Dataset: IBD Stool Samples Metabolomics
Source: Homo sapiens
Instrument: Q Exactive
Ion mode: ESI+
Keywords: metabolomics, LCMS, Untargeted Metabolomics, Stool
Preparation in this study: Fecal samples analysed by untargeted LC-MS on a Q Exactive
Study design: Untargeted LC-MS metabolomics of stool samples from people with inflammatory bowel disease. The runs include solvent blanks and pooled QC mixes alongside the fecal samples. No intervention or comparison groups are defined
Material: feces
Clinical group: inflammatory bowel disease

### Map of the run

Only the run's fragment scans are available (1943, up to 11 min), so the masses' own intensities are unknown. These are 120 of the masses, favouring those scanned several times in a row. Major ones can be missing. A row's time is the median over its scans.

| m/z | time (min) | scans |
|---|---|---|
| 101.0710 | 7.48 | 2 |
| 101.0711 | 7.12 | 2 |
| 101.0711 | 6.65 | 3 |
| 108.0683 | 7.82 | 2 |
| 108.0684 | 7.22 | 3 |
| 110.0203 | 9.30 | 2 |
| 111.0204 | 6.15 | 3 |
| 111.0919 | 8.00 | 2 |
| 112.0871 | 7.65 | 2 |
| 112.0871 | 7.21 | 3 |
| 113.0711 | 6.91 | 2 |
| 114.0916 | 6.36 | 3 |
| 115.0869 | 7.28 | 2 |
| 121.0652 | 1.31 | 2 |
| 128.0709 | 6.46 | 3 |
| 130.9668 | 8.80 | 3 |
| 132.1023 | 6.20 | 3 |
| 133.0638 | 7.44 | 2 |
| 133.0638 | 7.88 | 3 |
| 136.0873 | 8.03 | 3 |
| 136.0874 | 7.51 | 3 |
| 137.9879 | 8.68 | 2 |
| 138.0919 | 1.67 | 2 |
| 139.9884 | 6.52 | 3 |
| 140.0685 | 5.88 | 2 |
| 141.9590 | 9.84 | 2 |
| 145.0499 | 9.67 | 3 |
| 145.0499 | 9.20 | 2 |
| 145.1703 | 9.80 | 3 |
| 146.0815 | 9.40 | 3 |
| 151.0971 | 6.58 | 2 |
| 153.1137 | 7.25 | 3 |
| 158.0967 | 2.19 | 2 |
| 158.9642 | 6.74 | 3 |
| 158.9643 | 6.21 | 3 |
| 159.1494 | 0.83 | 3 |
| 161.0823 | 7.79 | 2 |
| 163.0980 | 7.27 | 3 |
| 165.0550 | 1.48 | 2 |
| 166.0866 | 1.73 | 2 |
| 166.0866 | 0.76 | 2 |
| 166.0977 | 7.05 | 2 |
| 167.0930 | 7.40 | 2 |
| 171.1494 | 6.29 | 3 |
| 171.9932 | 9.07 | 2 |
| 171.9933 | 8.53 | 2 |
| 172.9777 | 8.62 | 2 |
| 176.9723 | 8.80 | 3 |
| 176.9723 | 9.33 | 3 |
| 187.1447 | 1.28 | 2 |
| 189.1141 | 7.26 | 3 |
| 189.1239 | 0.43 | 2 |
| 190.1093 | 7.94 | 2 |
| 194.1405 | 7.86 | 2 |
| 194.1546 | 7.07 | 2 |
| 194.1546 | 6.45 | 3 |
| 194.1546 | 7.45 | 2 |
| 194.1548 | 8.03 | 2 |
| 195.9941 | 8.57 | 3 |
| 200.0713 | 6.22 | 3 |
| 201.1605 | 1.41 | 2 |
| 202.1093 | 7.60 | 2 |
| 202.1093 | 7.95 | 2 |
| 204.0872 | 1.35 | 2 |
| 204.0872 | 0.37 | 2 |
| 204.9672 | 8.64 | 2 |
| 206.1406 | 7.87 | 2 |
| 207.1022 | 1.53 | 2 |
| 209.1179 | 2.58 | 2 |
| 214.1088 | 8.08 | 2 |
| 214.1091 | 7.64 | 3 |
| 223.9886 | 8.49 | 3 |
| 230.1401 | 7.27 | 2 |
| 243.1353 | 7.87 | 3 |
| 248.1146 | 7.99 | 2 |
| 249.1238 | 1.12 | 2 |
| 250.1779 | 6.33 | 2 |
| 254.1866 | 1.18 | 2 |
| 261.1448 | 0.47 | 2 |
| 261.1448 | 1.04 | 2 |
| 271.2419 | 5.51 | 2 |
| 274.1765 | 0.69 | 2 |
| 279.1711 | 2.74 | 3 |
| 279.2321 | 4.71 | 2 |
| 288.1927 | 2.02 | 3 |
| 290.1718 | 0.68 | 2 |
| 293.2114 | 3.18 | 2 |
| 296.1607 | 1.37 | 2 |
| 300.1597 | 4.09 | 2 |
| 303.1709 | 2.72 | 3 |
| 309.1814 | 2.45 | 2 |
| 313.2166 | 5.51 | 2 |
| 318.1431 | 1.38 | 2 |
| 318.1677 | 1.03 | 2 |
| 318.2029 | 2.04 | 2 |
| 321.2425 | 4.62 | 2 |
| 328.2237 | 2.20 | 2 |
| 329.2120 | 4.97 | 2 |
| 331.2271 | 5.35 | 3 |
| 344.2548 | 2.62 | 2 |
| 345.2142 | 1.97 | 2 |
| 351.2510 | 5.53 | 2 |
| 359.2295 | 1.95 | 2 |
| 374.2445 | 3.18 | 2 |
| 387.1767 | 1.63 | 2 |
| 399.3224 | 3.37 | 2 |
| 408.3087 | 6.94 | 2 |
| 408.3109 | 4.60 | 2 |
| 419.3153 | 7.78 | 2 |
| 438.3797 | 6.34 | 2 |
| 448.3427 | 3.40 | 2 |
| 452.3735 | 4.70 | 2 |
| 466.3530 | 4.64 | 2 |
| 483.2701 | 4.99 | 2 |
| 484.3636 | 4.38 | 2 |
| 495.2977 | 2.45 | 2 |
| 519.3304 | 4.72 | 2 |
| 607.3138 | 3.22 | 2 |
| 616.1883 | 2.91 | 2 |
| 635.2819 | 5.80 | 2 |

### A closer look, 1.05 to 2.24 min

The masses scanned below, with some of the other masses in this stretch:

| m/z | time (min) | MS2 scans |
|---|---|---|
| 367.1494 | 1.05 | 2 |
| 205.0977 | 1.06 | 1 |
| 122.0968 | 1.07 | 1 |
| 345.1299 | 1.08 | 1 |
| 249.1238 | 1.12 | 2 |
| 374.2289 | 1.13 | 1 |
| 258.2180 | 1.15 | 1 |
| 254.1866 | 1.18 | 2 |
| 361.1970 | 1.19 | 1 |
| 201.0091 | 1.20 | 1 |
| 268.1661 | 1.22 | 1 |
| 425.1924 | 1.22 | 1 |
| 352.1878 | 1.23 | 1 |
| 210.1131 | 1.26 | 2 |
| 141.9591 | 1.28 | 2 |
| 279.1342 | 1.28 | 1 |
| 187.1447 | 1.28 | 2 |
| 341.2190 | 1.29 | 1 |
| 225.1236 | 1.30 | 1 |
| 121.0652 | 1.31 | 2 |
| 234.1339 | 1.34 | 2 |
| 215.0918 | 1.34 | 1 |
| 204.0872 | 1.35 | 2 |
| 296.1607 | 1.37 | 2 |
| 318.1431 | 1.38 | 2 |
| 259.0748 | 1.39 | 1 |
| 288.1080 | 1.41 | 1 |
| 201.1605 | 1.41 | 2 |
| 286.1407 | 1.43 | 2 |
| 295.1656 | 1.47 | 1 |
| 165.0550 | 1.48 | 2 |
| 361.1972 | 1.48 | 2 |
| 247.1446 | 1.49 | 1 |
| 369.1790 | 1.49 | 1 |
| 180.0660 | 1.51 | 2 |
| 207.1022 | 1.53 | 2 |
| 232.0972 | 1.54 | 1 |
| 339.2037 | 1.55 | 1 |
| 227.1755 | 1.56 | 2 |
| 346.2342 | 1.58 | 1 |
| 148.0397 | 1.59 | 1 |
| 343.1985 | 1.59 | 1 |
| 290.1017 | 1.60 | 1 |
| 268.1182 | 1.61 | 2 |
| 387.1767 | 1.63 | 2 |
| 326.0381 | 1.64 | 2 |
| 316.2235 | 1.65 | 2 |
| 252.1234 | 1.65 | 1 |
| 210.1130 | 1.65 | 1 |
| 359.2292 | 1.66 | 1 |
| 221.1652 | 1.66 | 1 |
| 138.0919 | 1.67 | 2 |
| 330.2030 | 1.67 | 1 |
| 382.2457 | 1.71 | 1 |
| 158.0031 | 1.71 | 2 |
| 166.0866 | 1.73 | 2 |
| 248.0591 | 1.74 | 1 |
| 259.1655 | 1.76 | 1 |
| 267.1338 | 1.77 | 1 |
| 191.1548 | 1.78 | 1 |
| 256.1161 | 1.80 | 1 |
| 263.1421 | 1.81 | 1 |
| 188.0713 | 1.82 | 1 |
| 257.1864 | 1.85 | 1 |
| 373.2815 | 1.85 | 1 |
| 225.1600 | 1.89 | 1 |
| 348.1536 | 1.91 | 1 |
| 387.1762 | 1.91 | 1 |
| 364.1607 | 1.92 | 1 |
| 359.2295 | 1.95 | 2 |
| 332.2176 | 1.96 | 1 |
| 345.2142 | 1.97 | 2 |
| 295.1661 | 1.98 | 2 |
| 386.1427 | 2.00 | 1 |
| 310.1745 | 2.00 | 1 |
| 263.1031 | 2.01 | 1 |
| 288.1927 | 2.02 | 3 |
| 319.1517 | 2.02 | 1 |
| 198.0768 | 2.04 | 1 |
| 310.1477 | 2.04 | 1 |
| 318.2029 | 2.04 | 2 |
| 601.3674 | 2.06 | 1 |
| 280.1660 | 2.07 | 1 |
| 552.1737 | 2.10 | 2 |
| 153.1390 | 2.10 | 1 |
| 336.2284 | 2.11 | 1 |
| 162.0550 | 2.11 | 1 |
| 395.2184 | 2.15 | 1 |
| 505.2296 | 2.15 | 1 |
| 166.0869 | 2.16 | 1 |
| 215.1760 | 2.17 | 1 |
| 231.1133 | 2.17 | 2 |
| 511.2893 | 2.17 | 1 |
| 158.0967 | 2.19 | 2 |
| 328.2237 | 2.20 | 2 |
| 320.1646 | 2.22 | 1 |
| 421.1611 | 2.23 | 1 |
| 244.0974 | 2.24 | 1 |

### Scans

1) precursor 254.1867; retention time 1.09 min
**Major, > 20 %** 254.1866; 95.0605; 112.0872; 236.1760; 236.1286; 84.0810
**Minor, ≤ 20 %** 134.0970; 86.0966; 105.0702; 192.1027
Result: Likely formula C13H23N3O2 ([M+H]+, ion C13H24N3O2+).
Peak assignments:
  84.0810 C5H10N+
  86.0966 C5H12N+
  95.0605 C5H7N2+
  105.0702 C8H9+
  112.0872 C5H10N3+
  134.0970 C9H12N+
  236.1760 C13H22N3O+ (H2O lost)
  254.1866 C13H24N3O2+ precursor

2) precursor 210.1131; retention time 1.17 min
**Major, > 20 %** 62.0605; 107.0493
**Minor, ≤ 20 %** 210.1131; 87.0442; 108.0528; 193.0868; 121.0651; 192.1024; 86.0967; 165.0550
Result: Likely formula C11H15NO3 ([M+H]+, ion C11H16NO3+).
Possible structures for C11H15NO3 [M+H]+ (probability):
  N-(2-hydroxyethyl)-3-(4-hydroxyphenyl)propanamide, O=C(CCc1ccc(O)cc1)NCCO: 28%
  NCCOC(=O)CCc1ccc(O)cc1 (in silico): 11%
  something else: 61%
Peak assignments:
  62.0605 C2H8NO+
  87.0442 C4H7O2+
  107.0493 C7H7O+
  121.0651 C8H9O+ (C3H7NO2 lost)
  192.1024 C11H14NO2+ (H2O lost)
  193.0868 C11H13O3+ (NH3 lost)
  210.1131 C11H16NO3+ precursor

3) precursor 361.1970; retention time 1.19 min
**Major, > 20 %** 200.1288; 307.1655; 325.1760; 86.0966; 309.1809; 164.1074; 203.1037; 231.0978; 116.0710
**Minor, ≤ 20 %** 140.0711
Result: Likely formula C16H28N2O7 ([M+H]+, ion C16H29N2O7+).
Peak assignments:
  86.0966 C5H12N+
  116.0710 C5H10NO2+
  140.0711 C7H10NO2+
  164.1074 C10H14NO+
  200.1288 C10H18NO3+
  203.1037 C8H15N2O4+
  231.0978 C9H15N2O5+
  307.1655 C16H23N2O4+ (3 H2O lost)
  325.1760 C16H25N2O5+ (2 H2O lost)

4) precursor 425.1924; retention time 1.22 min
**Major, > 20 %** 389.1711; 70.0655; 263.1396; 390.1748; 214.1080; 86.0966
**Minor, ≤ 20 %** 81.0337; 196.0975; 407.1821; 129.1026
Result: Likely formula C20H28N2O8 ([M+H]+, ion C20H29N2O8+). Class: Carboxylic acids and derivatives.
Possible structures for C20H28N2O8 [M+H]+ (probability):
  O=C(O)C(Cc1ccccc1)NC(=O)C1CCCN1CC(=O)C(O)C(O)C(O)CO (in silico): 10%
  O=C(O)C(Cc1ccccc1)NC(=O)C1CCCN1CC1(O)OC(CO)C(O)C1O (in silico): 9%
  something else: 81%
Peak assignments:
  70.0655 C4H8N+
  81.0337 C5H5O+
  86.0966 C5H12N+
  129.1026 C6H13N2O+
  196.0975 C10H14NO3+
  214.1080 C10H16NO4+
  263.1396 C14H19N2O3+
  389.1711 C20H25N2O6+ (2 H2O lost)
  407.1821 C20H27N2O7+ (H2O lost)

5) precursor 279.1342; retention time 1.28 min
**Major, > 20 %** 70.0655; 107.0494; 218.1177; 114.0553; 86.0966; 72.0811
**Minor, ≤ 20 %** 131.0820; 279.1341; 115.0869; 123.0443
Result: Composition C14H19N2O4+; not identified further.
Peak assignments:
  70.0655 C4H8N+
  72.0811 C4H10N+
  86.0966 C5H12N+
  107.0494 C7H7O+
  114.0553 C5H8NO2+
  115.0869 C5H11N2O+
  123.0443 C7H7O2+
  131.0820 C5H11N2O2+
  218.1177 C13H16NO2+ (CH3NO2 lost)
  279.1341 C14H19N2O4+ precursor

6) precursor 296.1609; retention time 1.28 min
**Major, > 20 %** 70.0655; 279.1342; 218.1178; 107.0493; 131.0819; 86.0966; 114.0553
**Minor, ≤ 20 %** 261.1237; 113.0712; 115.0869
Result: Composition C14H22N3O4+; not identified further.
Peak assignments:
  70.0655 C4H8N+
  86.0966 C5H12N+
  107.0493 C7H7O+
  113.0712 C5H9N2O+
  114.0553 C5H8NO2+
  115.0869 C5H11N2O+
  131.0819 C5H11N2O2+
  218.1178 C13H16NO2+ (CH6N2O2 lost)
  261.1237 C14H17N2O3+ (H2O + NH3 lost)
  279.1342 C14H19N2O4+ (NH3 lost)

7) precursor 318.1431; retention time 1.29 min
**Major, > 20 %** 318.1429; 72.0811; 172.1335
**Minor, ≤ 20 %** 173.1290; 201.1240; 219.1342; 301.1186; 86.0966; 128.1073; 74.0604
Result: Best ion formula, uncertain: C14H21N3NaO4+.
Peak assignments:
  72.0811 C4H10N+
  74.0604 C3H8NO+
  86.0966 C5H12N+
  128.1073 C7H14NO+
  172.1335 C9H18NO2+
  173.1290 C8H17N2O2+
  201.1240 C9H17N2O3+
  219.1342 C9H19N2O4+ (C5H2NNa lost)
  318.1429 C14H21N3NaO4+ precursor

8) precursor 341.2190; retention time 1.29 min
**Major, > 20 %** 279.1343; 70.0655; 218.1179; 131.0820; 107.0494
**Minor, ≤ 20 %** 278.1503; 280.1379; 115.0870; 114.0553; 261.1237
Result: By mass alone: 131.0820 C5H11N2O2+, 115.0870 C5H11N2O+, 114.0553 C5H8NO2+, 107.0494 C7H7O+, 70.0655 C4H8N+. Commonly read as 70.0655 (proline immonium), though other structures fit. Tentative formulas, best first: C16H29N4O4+, score 0.23.

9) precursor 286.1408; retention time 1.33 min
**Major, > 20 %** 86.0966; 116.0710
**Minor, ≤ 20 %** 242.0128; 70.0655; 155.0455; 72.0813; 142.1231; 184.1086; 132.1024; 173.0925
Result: Composition C12H20N3O5+; not identified further.
Peak assignments:
  70.0655 C4H8N+
  72.0813 C4H10N+
  86.0966 C5H12N+
  116.0710 C5H10NO2+
  132.1024 C6H14NO2+
  142.1231 C8H16NO+
  155.0455 C6H7N2O3+
  173.0925 C7H13N2O3+
  184.1086 C8H14N3O2+

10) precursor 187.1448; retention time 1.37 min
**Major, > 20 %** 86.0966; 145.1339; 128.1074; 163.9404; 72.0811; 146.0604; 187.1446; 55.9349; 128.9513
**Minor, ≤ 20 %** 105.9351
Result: Best structure, with high confidence: N-(5-acetamidopentyl)acetamide, CC(=O)NCCCCCNC(C)=O (C9H18N2O2, [M+H]+). Class: Carboxylic acids and derivatives.
Possible structures for C9H18N2O2 [M+H]+ (probability):
  N-(5-acetamidopentyl)acetamide, CC(=O)NCCCCCNC(C)=O: 92%
  something else: 8%
Peak assignments:
  72.0811 C4H10N+
  86.0966 C5H12N+
  128.1074 C7H14NO+ (piece *CCCCCNC(C)=O)
  145.1339 C7H17N2O+ (C2H2O lost)
  187.1446 C9H19N2O2+ precursor

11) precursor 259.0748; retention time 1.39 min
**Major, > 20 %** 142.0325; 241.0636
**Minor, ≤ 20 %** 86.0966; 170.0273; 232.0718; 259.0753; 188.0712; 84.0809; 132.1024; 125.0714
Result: Likely formula C10H14N2O4S ([M+H]+, ion C10H15N2O4S+).
Peak assignments:
  84.0809 C5H10N+
  86.0966 C5H12N+
  125.0714 C6H9N2O+
  142.0325 C6H8NOS+
  170.0273 C7H8NO2S+ (C3H7NO2 lost)
  259.0753 C10H15N2O4S+ precursor

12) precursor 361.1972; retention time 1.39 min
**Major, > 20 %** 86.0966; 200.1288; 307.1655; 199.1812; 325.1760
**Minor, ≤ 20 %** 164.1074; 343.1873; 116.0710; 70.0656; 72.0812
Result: Likely formula C16H28N2O7 ([M+H]+, ion C16H29N2O7+).
Peak assignments:
  70.0656 C4H8N+
  72.0812 C4H10N+
  86.0966 C5H12N+
  116.0710 C5H10NO2+
  164.1074 C10H14NO+
  199.1812 C11H23N2O+
  200.1288 C10H18NO3+
  307.1655 C16H23N2O4+ (3 H2O lost)
  325.1760 C16H25N2O5+ (2 H2O lost)
  343.1873 C16H27N2O6+ (H2O lost)

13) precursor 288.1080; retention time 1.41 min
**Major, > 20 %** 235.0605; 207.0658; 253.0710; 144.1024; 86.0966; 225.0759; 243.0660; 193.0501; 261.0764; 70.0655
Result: Composition C12H18NO7+; not identified further.
Peak assignments:
  193.0501 C10H9O4+
  207.0658 C11H11O4+
  225.0759 C11H13O5+ (CH5NO2 lost)
  235.0605 C12H11O5+ (2 H2O + NH3 lost)
  253.0710 C12H13O6+ (H2O + NH3 lost)

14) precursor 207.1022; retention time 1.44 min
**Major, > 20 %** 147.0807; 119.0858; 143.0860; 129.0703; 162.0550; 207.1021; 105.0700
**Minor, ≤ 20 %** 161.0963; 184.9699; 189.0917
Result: Composition C12H15O3+; not identified further.
Possible structures for C12H14O3 [M+H]+ (probability):
  CC(=O)C=CC=CC=CC1CCC(=O)O1 (in silico): 11%
  1,3a,4,6,7,8a,9,9a-octahydroazuleno[6,7-b]furan-2,8-dione, O=C1CC2CC3C(=O)CCC3=CCC2O1: 6%
  something else: 83%
Peak assignments:
  105.0700 C8H9+
  119.0858 C9H11+ (C3H4O3 lost)
  129.0703 C10H9+ (C2H6O3 lost)
  143.0860 C11H11+ (CH2O2 + H2O lost)
  147.0807 C10H11O+ (C2H4O2 lost)
  161.0963 C11H13O+ (CH2O2 lost)
  189.0917 C12H13O2+ (H2O lost)
  207.1021 C12H15O3+ precursor

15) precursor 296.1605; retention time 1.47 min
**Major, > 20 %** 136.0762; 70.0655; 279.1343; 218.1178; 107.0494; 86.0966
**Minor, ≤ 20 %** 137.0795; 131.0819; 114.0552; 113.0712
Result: Composition C14H22N3O4+; not identified further.
Peak assignments:
  70.0655 C4H8N+
  86.0966 C5H12N+
  107.0494 C7H7O+
  113.0712 C5H9N2O+
  114.0552 C5H8NO2+
  131.0819 C5H11N2O2+
  136.0762 C8H10NO+
  218.1178 C13H16NO2+ (CH6N2O2 lost)
  279.1343 C14H19N2O4+ (NH3 lost)

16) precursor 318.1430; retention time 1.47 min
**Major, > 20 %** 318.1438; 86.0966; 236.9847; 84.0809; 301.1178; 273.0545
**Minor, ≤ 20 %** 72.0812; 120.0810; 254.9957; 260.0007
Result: Composition C14H21N3NaO4+; not identified further. This ion alone may not settle the call.
Peak assignments:
  72.0812 C4H10N+
  84.0809 C5H10N+
  86.0966 C5H12N+
  120.0810 C8H10N+
  318.1438 C14H21N3NaO4+ precursor

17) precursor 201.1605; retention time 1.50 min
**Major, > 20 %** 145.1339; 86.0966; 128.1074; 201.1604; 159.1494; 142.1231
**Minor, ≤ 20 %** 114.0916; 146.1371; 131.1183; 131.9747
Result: C10H20N2O2, [M+H]+, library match (level 2). SMILES CCC(=O)NCCCCCNC(C)=O.
Peak assignments:
  86.0966 C5H12N+
  114.0916 C6H12NO+ (C4H9NO lost)
  128.1074 C7H14NO+ (C3H7NO lost)
  131.1183 C6H15N2O+ (C4H6O lost)
  142.1231 C8H16NO+ (piece *CCCCCNC(=O)CC)
  145.1339 C7H17N2O+ (piece *NCCCCCNC(C)=O)
  159.1494 C8H19N2O+ (C2H2O lost)
  201.1604 C10H21N2O2+ precursor

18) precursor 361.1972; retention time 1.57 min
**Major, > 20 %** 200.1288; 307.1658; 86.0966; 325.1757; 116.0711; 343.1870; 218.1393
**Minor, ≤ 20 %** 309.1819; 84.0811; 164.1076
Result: Likely formula C16H28N2O7 ([M+H]+, ion C16H29N2O7+).
Peak assignments:
  84.0811 C5H10N+
  86.0966 C5H12N+
  116.0711 C5H10NO2+
  164.1076 C10H14NO+
  200.1288 C10H18NO3+
  218.1393 C10H20NO4+
  307.1658 C16H23N2O4+ (3 H2O lost)
  325.1757 C16H25N2O5+ (2 H2O lost)
  343.1870 C16H27N2O6+ (H2O lost)

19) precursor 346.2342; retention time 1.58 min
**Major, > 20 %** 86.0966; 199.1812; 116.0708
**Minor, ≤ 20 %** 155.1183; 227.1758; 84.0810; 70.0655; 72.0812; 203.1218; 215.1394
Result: Likely formula C16H31N3O5 ([M+H]+, ion C16H32N3O5+). Class: Polypeptides.
Peak assignments:
  70.0655 C4H8N+
  72.0812 C4H10N+
  84.0810 C5H10N+
  86.0966 C5H12N+
  116.0708 C5H10NO2+
  155.1183 C8H15N2O+
  199.1812 C11H23N2O+
  215.1394 C10H19N2O3+
  227.1758 C12H23N2O2+

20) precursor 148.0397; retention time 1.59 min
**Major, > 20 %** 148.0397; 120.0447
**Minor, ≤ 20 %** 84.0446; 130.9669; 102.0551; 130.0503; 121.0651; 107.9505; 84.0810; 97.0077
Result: Best ion formula, uncertain: C8H6NO2+. The call may need more than this one scan.

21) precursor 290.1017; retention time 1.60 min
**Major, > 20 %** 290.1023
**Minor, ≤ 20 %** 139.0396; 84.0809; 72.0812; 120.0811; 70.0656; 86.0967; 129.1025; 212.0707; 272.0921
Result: Best ion formula, uncertain: C15H16NO5+. This scan alone may not settle the call.
Peak assignments:
  70.0656 C4H8N+
  72.0812 C4H10N+
  84.0809 C5H10N+
  120.0811 C8H10N+
  139.0396 C7H7O3+
  212.0707 C13H10NO2+ (C2H6O3 lost)
  272.0921 C15H14NO4+ (H2O lost)
  290.1023 C15H16NO5+ precursor

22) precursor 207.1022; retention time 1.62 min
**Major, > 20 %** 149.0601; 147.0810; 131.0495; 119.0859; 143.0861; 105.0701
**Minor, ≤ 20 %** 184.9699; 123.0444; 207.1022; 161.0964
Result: Composition C12H15O3+; not identified further.
Peak assignments:
  105.0701 C8H9+
  119.0859 C9H11+ (C3H4O3 lost)
  123.0444 C7H7O2+ (C5H8O lost)
  131.0495 C9H7O+ (C3H8O2 lost)
  143.0861 C11H11+ (CH2O2 + H2O lost)
  147.0810 C10H11O+ (C2H4O2 lost)
  149.0601 C9H9O2+ (C3H6O lost)
  161.0964 C11H13O+ (CH2O2 lost)
  207.1022 C12H15O3+ precursor

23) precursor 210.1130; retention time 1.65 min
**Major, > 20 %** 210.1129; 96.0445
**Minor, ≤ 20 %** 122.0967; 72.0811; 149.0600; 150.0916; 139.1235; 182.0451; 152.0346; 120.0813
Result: Composition C11H16NO3+; not identified further.
Peak assignments:
  72.0811 C4H10N+
  96.0445 C5H6NO+
  120.0813 C8H10N+ (C3H6O3 lost)
  122.0967 C8H12N+ (C3H4O3 lost)
  149.0600 C9H9O2+ (C2H7NO lost)
  150.0916 C9H12NO+ (C2H4O2 lost)
  152.0346 C7H6NO3+ (C4H10 lost)
  210.1129 C11H16NO3+ precursor

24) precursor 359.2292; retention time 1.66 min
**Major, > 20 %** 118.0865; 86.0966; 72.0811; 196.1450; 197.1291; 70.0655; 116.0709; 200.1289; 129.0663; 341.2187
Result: Likely formula C16H30N4O5 ([M+H]+, ion C16H31N4O5+).
Possible structures for C16H30N4O5 [M+H]+ (probability):
  Gln-Leu-Val, CC(C)CC(NC(=O)C(N)CCC(N)=O)C(=O)NC(C(=O)O)C(C)C: 12%
  Gln-Ile-Val, CCC(C)C(NC(=O)C(N)CCC(N)=O)C(=O)NC(C(=O)O)C(C)C: 8%
  something else: 80%
Peak assignments:
  70.0655 C4H8N+
  72.0811 C4H10N+
  86.0966 C5H12N+
  116.0709 C5H10NO2+
  118.0865 C5H12NO2+
  129.0663 C5H9N2O2+
  196.1450 C10H18N3O+
  197.1291 C10H17N2O2+
  200.1289 C10H18NO3+
  341.2187 C16H29N4O4+ (H2O lost)

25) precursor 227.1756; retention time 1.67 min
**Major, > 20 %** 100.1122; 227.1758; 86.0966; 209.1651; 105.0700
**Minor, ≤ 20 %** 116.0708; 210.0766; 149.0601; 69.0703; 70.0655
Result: Best ion formula, uncertain: C12H23N2O2+.
Peak assignments:
  69.0703 C5H9+
  70.0655 C4H8N+
  86.0966 C5H12N+
  100.1122 C6H14N+
  105.0700 C8H9+
  116.0708 C5H10NO2+
  209.1651 C12H21N2O+ (H2O lost)
  227.1758 C12H23N2O2+ precursor

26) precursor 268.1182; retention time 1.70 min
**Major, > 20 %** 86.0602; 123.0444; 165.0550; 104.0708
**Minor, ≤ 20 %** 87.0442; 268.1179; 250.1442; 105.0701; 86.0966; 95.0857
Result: Likely formula C13H17NO5 ([M+H]+, ion C13H18NO5+). Class: Carboxylic acids and derivatives.
Possible structures for C13H17NO5 [M+H]+ (probability):
  O=C(O)CCCNC(=O)CCc1ccc(O)c(O)c1 (in silico): 22%
  something else: 78%
Peak assignments:
  86.0602 C4H8NO+
  86.0966 C5H12N+
  87.0442 C4H7O2+
  95.0857 C7H11+
  104.0708 C4H10NO2+
  105.0701 C8H9+
  123.0444 C7H7O2+
  165.0550 C9H9O3+
  268.1179 C13H18NO5+ precursor

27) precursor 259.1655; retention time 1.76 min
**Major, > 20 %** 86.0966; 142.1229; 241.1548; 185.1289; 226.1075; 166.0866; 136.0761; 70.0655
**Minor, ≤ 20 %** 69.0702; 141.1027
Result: Likely formula C12H22N2O4 ([M+H]+, ion C12H23N2O4+). Class: Carboxylic acids and derivatives.
Possible structures for C12H22N2O4 [M+H]+ (probability):
  CCC(=O)NCCCCCNC(=O)CCC(=O)O (in silico): 18%
  something else: 82%
Peak assignments:
  69.0702 C5H9+
  70.0655 C4H8N+
  86.0966 C5H12N+
  136.0761 C8H10NO+
  141.1027 C7H13N2O+
  142.1229 C8H16NO+
  166.0866 C9H12NO2+
  185.1289 C9H17N2O2+ (C3H6O2 lost)
  241.1548 C12H21N2O3+ (H2O lost)

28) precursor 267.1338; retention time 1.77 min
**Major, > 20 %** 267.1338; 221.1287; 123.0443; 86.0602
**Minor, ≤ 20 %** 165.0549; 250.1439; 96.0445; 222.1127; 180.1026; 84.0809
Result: Best ion formula, uncertain: C13H19N2O4+.
Peak assignments:
  84.0809 C5H10N+
  86.0602 C4H8NO+
  96.0445 C5H6NO+
  123.0443 C7H7O2+
  165.0549 C9H9O3+
  180.1026 C10H14NO2+ (C3H5NO2 lost)
  221.1287 C12H17N2O2+ (CH2O2 lost)
  222.1127 C12H16NO3+ (CH3NO lost)
  267.1338 C13H19N2O4+ precursor

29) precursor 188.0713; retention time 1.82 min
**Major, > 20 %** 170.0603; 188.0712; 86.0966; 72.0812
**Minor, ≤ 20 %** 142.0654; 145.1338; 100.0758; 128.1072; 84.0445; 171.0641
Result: Composition C11H10NO2+; not identified further.
Peak assignments:
  84.0445 C4H6NO+
  142.0654 C10H8N+ (CH2O2 lost)
  170.0603 C11H8NO+ (H2O lost)
  188.0712 C11H10NO2+ precursor

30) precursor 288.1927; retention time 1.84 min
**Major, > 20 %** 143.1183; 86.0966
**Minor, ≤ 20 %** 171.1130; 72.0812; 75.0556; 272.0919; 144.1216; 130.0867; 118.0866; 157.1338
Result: Likely formula C13H25N3O4 ([M+H]+, ion C13H26N3O4+).
Peak assignments:
  72.0812 C4H10N+
  75.0556 C2H7N2O+
  86.0966 C5H12N+
  118.0866 C5H12NO2+
  130.0867 C6H12NO2+
  143.1183 C7H15N2O+
  157.1338 C8H17N2O+
  171.1130 C8H15N2O2+

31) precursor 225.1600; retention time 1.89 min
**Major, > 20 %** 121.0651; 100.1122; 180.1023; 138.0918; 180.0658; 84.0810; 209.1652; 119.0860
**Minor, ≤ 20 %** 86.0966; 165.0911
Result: Likely formula C12H17NO2 ([M+NH4]+, ion C12H21N2O2+).
Possible structures for C12H17NO2 [M+NH4]+ (probability):
  C4 0 N-Acyl Tyramine, CCCC(=O)NCCc1ccc(O)cc1: 25%
  something else: 75%
Peak assignments:
  84.0810 C5H10N+
  86.0966 C5H12N+
  100.1122 C6H14N+
  119.0860 C9H11+
  121.0651 C8H9O+
  138.0918 C8H12NO+ (C4H9NO lost)
  165.0911 C10H13O2+ (C2H8N2 lost)
  180.1023 C10H14NO2+ (C2H7N lost)

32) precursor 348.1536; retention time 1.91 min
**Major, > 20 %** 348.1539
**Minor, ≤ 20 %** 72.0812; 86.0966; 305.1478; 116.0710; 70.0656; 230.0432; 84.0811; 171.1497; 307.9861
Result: Best ion formula, uncertain: C15H23N3NaO5+. This ion alone may not settle the call.
Peak assignments:
  70.0656 C4H8N+
  72.0812 C4H10N+
  84.0811 C5H10N+
  86.0966 C5H12N+
  116.0710 C5H10NO2+
  171.1497 C9H19N2O+
  230.0432 C10H9NNaO4+
  305.1478 C14H22N2NaO4+ (HNCO lost)
  348.1539 C15H23N3NaO5+ precursor

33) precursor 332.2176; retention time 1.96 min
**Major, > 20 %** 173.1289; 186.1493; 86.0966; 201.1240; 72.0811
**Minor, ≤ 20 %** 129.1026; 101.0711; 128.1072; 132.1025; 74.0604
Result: Likely formula C15H29N3O5 ([M+H]+, ion C15H30N3O5+).
Possible structures for C15H29N3O5 [M+H]+ (probability):
  Thr-Val-Ile, CCC(C)C(NC(=O)C(NC(=O)C(N)C(C)O)C(C)C)C(=O)O: 22%
  Thr-Val-Leu, CC(C)CC(NC(=O)C(NC(=O)C(N)C(C)O)C(C)C)C(=O)O: 12%
  something else: 66%
Peak assignments:
  72.0811 C4H10N+
  74.0604 C3H8NO+
  86.0966 C5H12N+
  101.0711 C4H9N2O+
  128.1072 C7H14NO+
  129.1026 C6H13N2O+
  132.1025 C6H14NO2+
  173.1289 C8H17N2O2+
  186.1493 C10H20NO2+
  201.1240 C9H17N2O3+

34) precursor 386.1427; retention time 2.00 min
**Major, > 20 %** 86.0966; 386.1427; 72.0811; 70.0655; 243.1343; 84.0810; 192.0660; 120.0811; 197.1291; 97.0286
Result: Best ion formula, uncertain: C15H25NNaO9+. This ion alone may not settle the call.
Peak assignments:
  70.0655 C4H8N+
  72.0811 C4H10N+
  84.0810 C5H10N+
  86.0966 C5H12N+
  97.0286 C5H5O2+
  120.0811 C8H10N+
  192.0660 C10H10NO3+
  386.1427 C15H25NNaO9+ precursor

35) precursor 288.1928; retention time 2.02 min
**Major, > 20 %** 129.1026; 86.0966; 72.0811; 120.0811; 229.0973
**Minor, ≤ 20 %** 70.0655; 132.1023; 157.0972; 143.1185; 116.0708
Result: Likely formula C13H25N3O4 ([M+H]+, ion C13H26N3O4+).
Possible structures for C13H25N3O4 [M+H]+ (probability):
  Gly-Ile-Val, CCC(C)C(NC(=O)CN)C(=O)NC(C(=O)O)C(C)C: 7%
  Gly-Val-Ile, CCC(C)C(NC(=O)C(NC(=O)CN)C(C)C)C(=O)O: 6%
  something else: 87%
Peak assignments:
  70.0655 C4H8N+
  72.0811 C4H10N+
  86.0966 C5H12N+
  116.0708 C5H10NO2+
  120.0811 C8H10N+
  129.1026 C6H13N2O+
  132.1023 C6H14NO2+
  143.1185 C7H15N2O+
  157.0972 C7H13N2O2+

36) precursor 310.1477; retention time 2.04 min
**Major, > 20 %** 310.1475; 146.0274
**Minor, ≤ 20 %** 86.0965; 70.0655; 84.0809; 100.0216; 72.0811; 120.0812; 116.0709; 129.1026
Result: Formula only (level 4): C16H23NO3S, [M+H]+.
Peak assignments:
  70.0655 C4H8N+
  72.0811 C4H10N+
  84.0809 C5H10N+
  86.0965 C5H12N+
  100.0216 C4H6NS+
  116.0709 C5H10NO2+
  120.0812 C8H10N+
  146.0274 C5H8NO2S+
  310.1475 C16H24NO3S+ precursor

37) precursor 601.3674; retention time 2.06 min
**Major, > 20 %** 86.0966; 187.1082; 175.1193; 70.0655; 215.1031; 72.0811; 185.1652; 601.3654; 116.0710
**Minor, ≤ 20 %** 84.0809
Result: Likely formula C26H48N8O8 ([M+H]+, ion C26H49N8O8+).
Possible structures for C26H48N8O8 [M+H]+ (probability):
  CC(C)CC(NC(=O)C(NC(=O)C(N)CC(=O)O)C(C)C)C(=O)NC(C(=O)NC(CCCNC(=N)N)C(=O)O)C(C)C (in silico): 12%
  something else: 88%
Peak assignments:
  70.0655 C4H8N+
  72.0811 C4H10N+
  84.0809 C5H10N+
  86.0966 C5H12N+
  116.0710 C5H10NO2+
  175.1193 C6H15N4O2+
  185.1652 C10H21N2O+
  187.1082 C8H15N2O3+
  215.1031 C9H15N2O4+
  601.3654 C26H49N8O8+ precursor

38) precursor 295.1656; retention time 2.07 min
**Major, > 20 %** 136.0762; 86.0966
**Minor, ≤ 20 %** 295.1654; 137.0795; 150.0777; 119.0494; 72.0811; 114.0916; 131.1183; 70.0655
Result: [M+H]+ of C15H22N2O4: H-Tyr-Ile-OH, CCC(C)C(NC(=O)C(N)Cc1ccc(O)cc1)C(=O)O, or an isomer much like it. Class: Carboxylic acids and derivatives.
Possible structures for C15H22N2O4 [M+H]+ (probability):
  H-Tyr-Ile-OH, CCC(C)C(NC(=O)C(N)Cc1ccc(O)cc1)C(=O)O: 13%
  H-Tyr-Leu-OH, CC(C)CC(NC(=O)C(N)Cc1ccc(O)cc1)C(=O)O: 9%
  something else: 78%
Peak assignments:
  72.0811 C4H10N+
  86.0966 C5H12N+
  114.0916 C6H12NO+
  119.0494 C8H7O+
  136.0762 C8H10NO+
  295.1654 C15H23N2O4+ precursor

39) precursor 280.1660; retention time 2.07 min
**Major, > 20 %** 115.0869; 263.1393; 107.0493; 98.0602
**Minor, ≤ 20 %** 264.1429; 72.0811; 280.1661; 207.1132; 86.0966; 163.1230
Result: Likely formula C14H18N2O3 ([M+NH4]+, ion C14H22N3O3+).
Peak assignments:
  72.0811 C4H10N+
  86.0966 C5H12N+
  98.0602 C5H8NO+
  107.0493 C7H7O+
  115.0869 C5H11N2O+
  163.1230 C10H15N2+
  207.1132 C11H15N2O2+ (C3H7NO lost)
  263.1393 C14H19N2O3+ (NH3 lost)
  280.1661 C14H22N3O3+ precursor

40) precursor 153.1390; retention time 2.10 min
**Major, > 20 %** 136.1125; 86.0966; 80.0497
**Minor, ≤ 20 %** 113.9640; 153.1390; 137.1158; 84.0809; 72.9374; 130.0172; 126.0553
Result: Composition C9H17N2+; not identified further. Possibly formed in the source.
Peak assignments:
  80.0497 C5H6N+ (C4H11N lost)
  84.0809 C5H10N+ (C4H7N lost)
  86.0966 C5H12N+ (C4H5N lost)
  136.1125 C9H14N+ (NH3 lost)
  153.1390 C9H17N2+ precursor

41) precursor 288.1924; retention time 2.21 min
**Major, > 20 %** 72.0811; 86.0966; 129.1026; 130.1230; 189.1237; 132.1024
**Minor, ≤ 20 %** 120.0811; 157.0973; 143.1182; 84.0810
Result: Likely formula C13H25N3O4 ([M+H]+, ion C13H26N3O4+).
Possible structures for C13H25N3O4 [M+H]+ (probability):
  Val-Gly-Ile, CCC(C)C(NC(=O)CNC(=O)C(N)C(C)C)C(=O)O: 36%
  Val-Gly-Leu, CC(C)CC(NC(=O)CNC(=O)C(N)C(C)C)C(=O)O: 9%
  something else: 55%
Peak assignments:
  72.0811 C4H10N+
  84.0810 C5H10N+
  86.0966 C5H12N+
  120.0811 C8H10N+
  129.1026 C6H13N2O+
  130.1230 C7H16NO+
  132.1024 C6H14NO2+
  143.1182 C7H15N2O+
  157.0973 C7H13N2O2+
  189.1237 C8H17N2O3+ (C5H9NO lost)

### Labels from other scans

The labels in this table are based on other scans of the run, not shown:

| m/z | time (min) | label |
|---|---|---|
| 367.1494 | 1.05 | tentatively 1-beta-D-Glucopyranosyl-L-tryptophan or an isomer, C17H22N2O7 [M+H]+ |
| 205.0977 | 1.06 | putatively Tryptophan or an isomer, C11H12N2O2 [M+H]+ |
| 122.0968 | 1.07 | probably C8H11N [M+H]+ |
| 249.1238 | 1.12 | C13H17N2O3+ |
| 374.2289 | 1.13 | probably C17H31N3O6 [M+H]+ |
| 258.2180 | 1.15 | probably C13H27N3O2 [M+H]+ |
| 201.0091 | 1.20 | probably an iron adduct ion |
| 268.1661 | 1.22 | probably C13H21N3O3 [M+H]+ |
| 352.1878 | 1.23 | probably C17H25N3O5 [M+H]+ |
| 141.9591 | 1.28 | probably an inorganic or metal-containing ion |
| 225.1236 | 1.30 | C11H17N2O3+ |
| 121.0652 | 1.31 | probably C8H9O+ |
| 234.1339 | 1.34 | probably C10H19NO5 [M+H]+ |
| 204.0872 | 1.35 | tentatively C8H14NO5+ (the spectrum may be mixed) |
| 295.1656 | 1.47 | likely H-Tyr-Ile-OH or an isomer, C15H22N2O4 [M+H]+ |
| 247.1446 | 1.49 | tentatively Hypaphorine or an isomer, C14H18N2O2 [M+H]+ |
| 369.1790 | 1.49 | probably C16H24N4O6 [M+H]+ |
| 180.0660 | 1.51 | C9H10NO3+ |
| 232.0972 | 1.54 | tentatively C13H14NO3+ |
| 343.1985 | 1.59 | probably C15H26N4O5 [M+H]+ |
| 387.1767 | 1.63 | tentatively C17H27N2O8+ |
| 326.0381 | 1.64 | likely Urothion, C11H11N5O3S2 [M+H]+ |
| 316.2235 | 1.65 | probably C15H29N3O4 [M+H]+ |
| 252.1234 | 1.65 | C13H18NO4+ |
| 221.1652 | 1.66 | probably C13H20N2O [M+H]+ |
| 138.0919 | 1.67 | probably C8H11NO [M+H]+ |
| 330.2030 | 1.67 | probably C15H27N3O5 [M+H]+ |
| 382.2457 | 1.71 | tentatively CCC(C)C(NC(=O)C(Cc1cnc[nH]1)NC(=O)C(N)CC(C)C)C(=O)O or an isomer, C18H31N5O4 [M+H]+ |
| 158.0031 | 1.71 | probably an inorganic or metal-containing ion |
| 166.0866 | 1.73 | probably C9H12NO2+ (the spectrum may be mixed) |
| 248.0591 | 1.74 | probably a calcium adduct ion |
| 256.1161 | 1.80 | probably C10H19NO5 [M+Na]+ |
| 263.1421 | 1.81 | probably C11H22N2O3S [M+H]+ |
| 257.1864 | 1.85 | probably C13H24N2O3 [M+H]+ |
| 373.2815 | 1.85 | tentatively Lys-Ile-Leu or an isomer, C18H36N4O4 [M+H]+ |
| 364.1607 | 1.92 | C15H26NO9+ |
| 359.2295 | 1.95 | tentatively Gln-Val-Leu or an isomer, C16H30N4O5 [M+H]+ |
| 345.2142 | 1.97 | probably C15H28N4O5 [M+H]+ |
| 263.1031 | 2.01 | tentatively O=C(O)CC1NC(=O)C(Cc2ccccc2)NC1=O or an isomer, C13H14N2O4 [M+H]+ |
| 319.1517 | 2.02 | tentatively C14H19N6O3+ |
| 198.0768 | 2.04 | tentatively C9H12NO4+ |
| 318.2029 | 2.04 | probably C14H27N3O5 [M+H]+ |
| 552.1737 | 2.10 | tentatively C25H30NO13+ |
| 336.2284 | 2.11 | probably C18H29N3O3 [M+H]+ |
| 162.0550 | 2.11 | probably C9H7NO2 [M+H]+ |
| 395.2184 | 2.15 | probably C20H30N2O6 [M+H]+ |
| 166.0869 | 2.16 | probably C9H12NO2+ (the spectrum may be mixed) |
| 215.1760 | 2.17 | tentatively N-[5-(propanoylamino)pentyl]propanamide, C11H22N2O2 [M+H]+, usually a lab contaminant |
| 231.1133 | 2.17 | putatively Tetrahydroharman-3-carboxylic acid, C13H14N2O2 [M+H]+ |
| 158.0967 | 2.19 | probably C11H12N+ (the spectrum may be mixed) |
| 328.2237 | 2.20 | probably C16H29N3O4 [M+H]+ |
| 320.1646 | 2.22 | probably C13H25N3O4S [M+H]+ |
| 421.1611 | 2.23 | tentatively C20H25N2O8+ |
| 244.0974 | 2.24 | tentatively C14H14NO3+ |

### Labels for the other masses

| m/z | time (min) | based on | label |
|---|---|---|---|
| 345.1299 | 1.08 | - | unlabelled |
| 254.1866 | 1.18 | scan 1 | probably C13H23N3O2 [M+H]+ |
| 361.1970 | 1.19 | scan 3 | probably C16H28N2O7 [M+H]+ |
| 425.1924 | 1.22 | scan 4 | probably C20H28N2O8 [M+H]+ |
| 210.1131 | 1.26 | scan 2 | probably C11H15NO3 [M+H]+ |
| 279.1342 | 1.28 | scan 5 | C14H19N2O4+ |
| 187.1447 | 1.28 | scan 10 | N-(5-acetamidopentyl)acetamide, C9H18N2O2 [M+H]+ |
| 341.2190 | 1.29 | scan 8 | unlabelled |
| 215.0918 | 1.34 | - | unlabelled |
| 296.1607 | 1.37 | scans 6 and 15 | C14H22N3O4+ |
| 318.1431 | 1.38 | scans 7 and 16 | tentatively C14H21N3NaO4+ |
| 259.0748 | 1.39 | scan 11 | probably C10H14N2O4S [M+H]+ |
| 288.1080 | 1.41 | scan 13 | C12H18NO7+ |
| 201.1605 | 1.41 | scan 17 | putatively CCC(=O)NCCCCCNC(C)=O, C10H20N2O2 [M+H]+ |
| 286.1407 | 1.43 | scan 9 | C12H20N3O5+ |
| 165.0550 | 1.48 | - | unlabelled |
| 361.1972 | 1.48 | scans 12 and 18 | probably C16H28N2O7 [M+H]+ |
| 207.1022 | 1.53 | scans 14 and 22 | C12H15O3+ |
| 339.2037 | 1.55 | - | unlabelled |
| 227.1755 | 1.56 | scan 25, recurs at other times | tentatively C12H23N2O2+ (perhaps background, or a peak's tail) |
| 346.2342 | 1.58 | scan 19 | probably C16H31N3O5 [M+H]+ |
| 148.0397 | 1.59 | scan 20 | tentatively C8H6NO2+ |
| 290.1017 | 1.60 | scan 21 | tentatively C15H16NO5+ |
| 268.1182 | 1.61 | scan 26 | probably C13H17NO5 [M+H]+ |
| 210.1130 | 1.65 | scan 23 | C11H16NO3+ |
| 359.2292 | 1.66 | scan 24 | probably C16H30N4O5 [M+H]+ |
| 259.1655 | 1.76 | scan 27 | probably C12H22N2O4 [M+H]+ |
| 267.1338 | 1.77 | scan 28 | tentatively C13H19N2O4+ |
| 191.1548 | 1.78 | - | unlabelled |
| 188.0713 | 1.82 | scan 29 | C11H10NO2+ |
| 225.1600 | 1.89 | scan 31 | probably C12H17NO2 [M+NH4]+ |
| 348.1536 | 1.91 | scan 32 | tentatively C15H23N3NaO5+ |
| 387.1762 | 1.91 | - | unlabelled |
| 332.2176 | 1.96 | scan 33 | probably C15H29N3O5 [M+H]+ |
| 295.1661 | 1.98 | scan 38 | H-Tyr-Ile-OH or an isomer, C15H22N2O4 [M+H]+ |
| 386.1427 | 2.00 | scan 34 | tentatively C15H25NNaO9+ |
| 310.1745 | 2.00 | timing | probably [M+Na]+ of the molecule that gives 288.1927 (C13H25N3O4) |
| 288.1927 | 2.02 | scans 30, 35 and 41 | probably C13H25N3O4 [M+H]+ |
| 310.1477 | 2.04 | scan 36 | probably C16H23NO3S [M+H]+ |
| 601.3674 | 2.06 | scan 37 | probably C26H48N8O8 [M+H]+ |
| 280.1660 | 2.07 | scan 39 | probably C14H18N2O3 [M+NH4]+ |
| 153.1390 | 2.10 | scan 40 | C9H17N2+ |
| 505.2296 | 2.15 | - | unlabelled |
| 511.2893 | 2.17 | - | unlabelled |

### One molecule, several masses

- At 2.02 min, 2 masses probably come from one molecule, C13H25N3O4: 288.1927 [M+H]+ and 310.1745 [M+Na]+.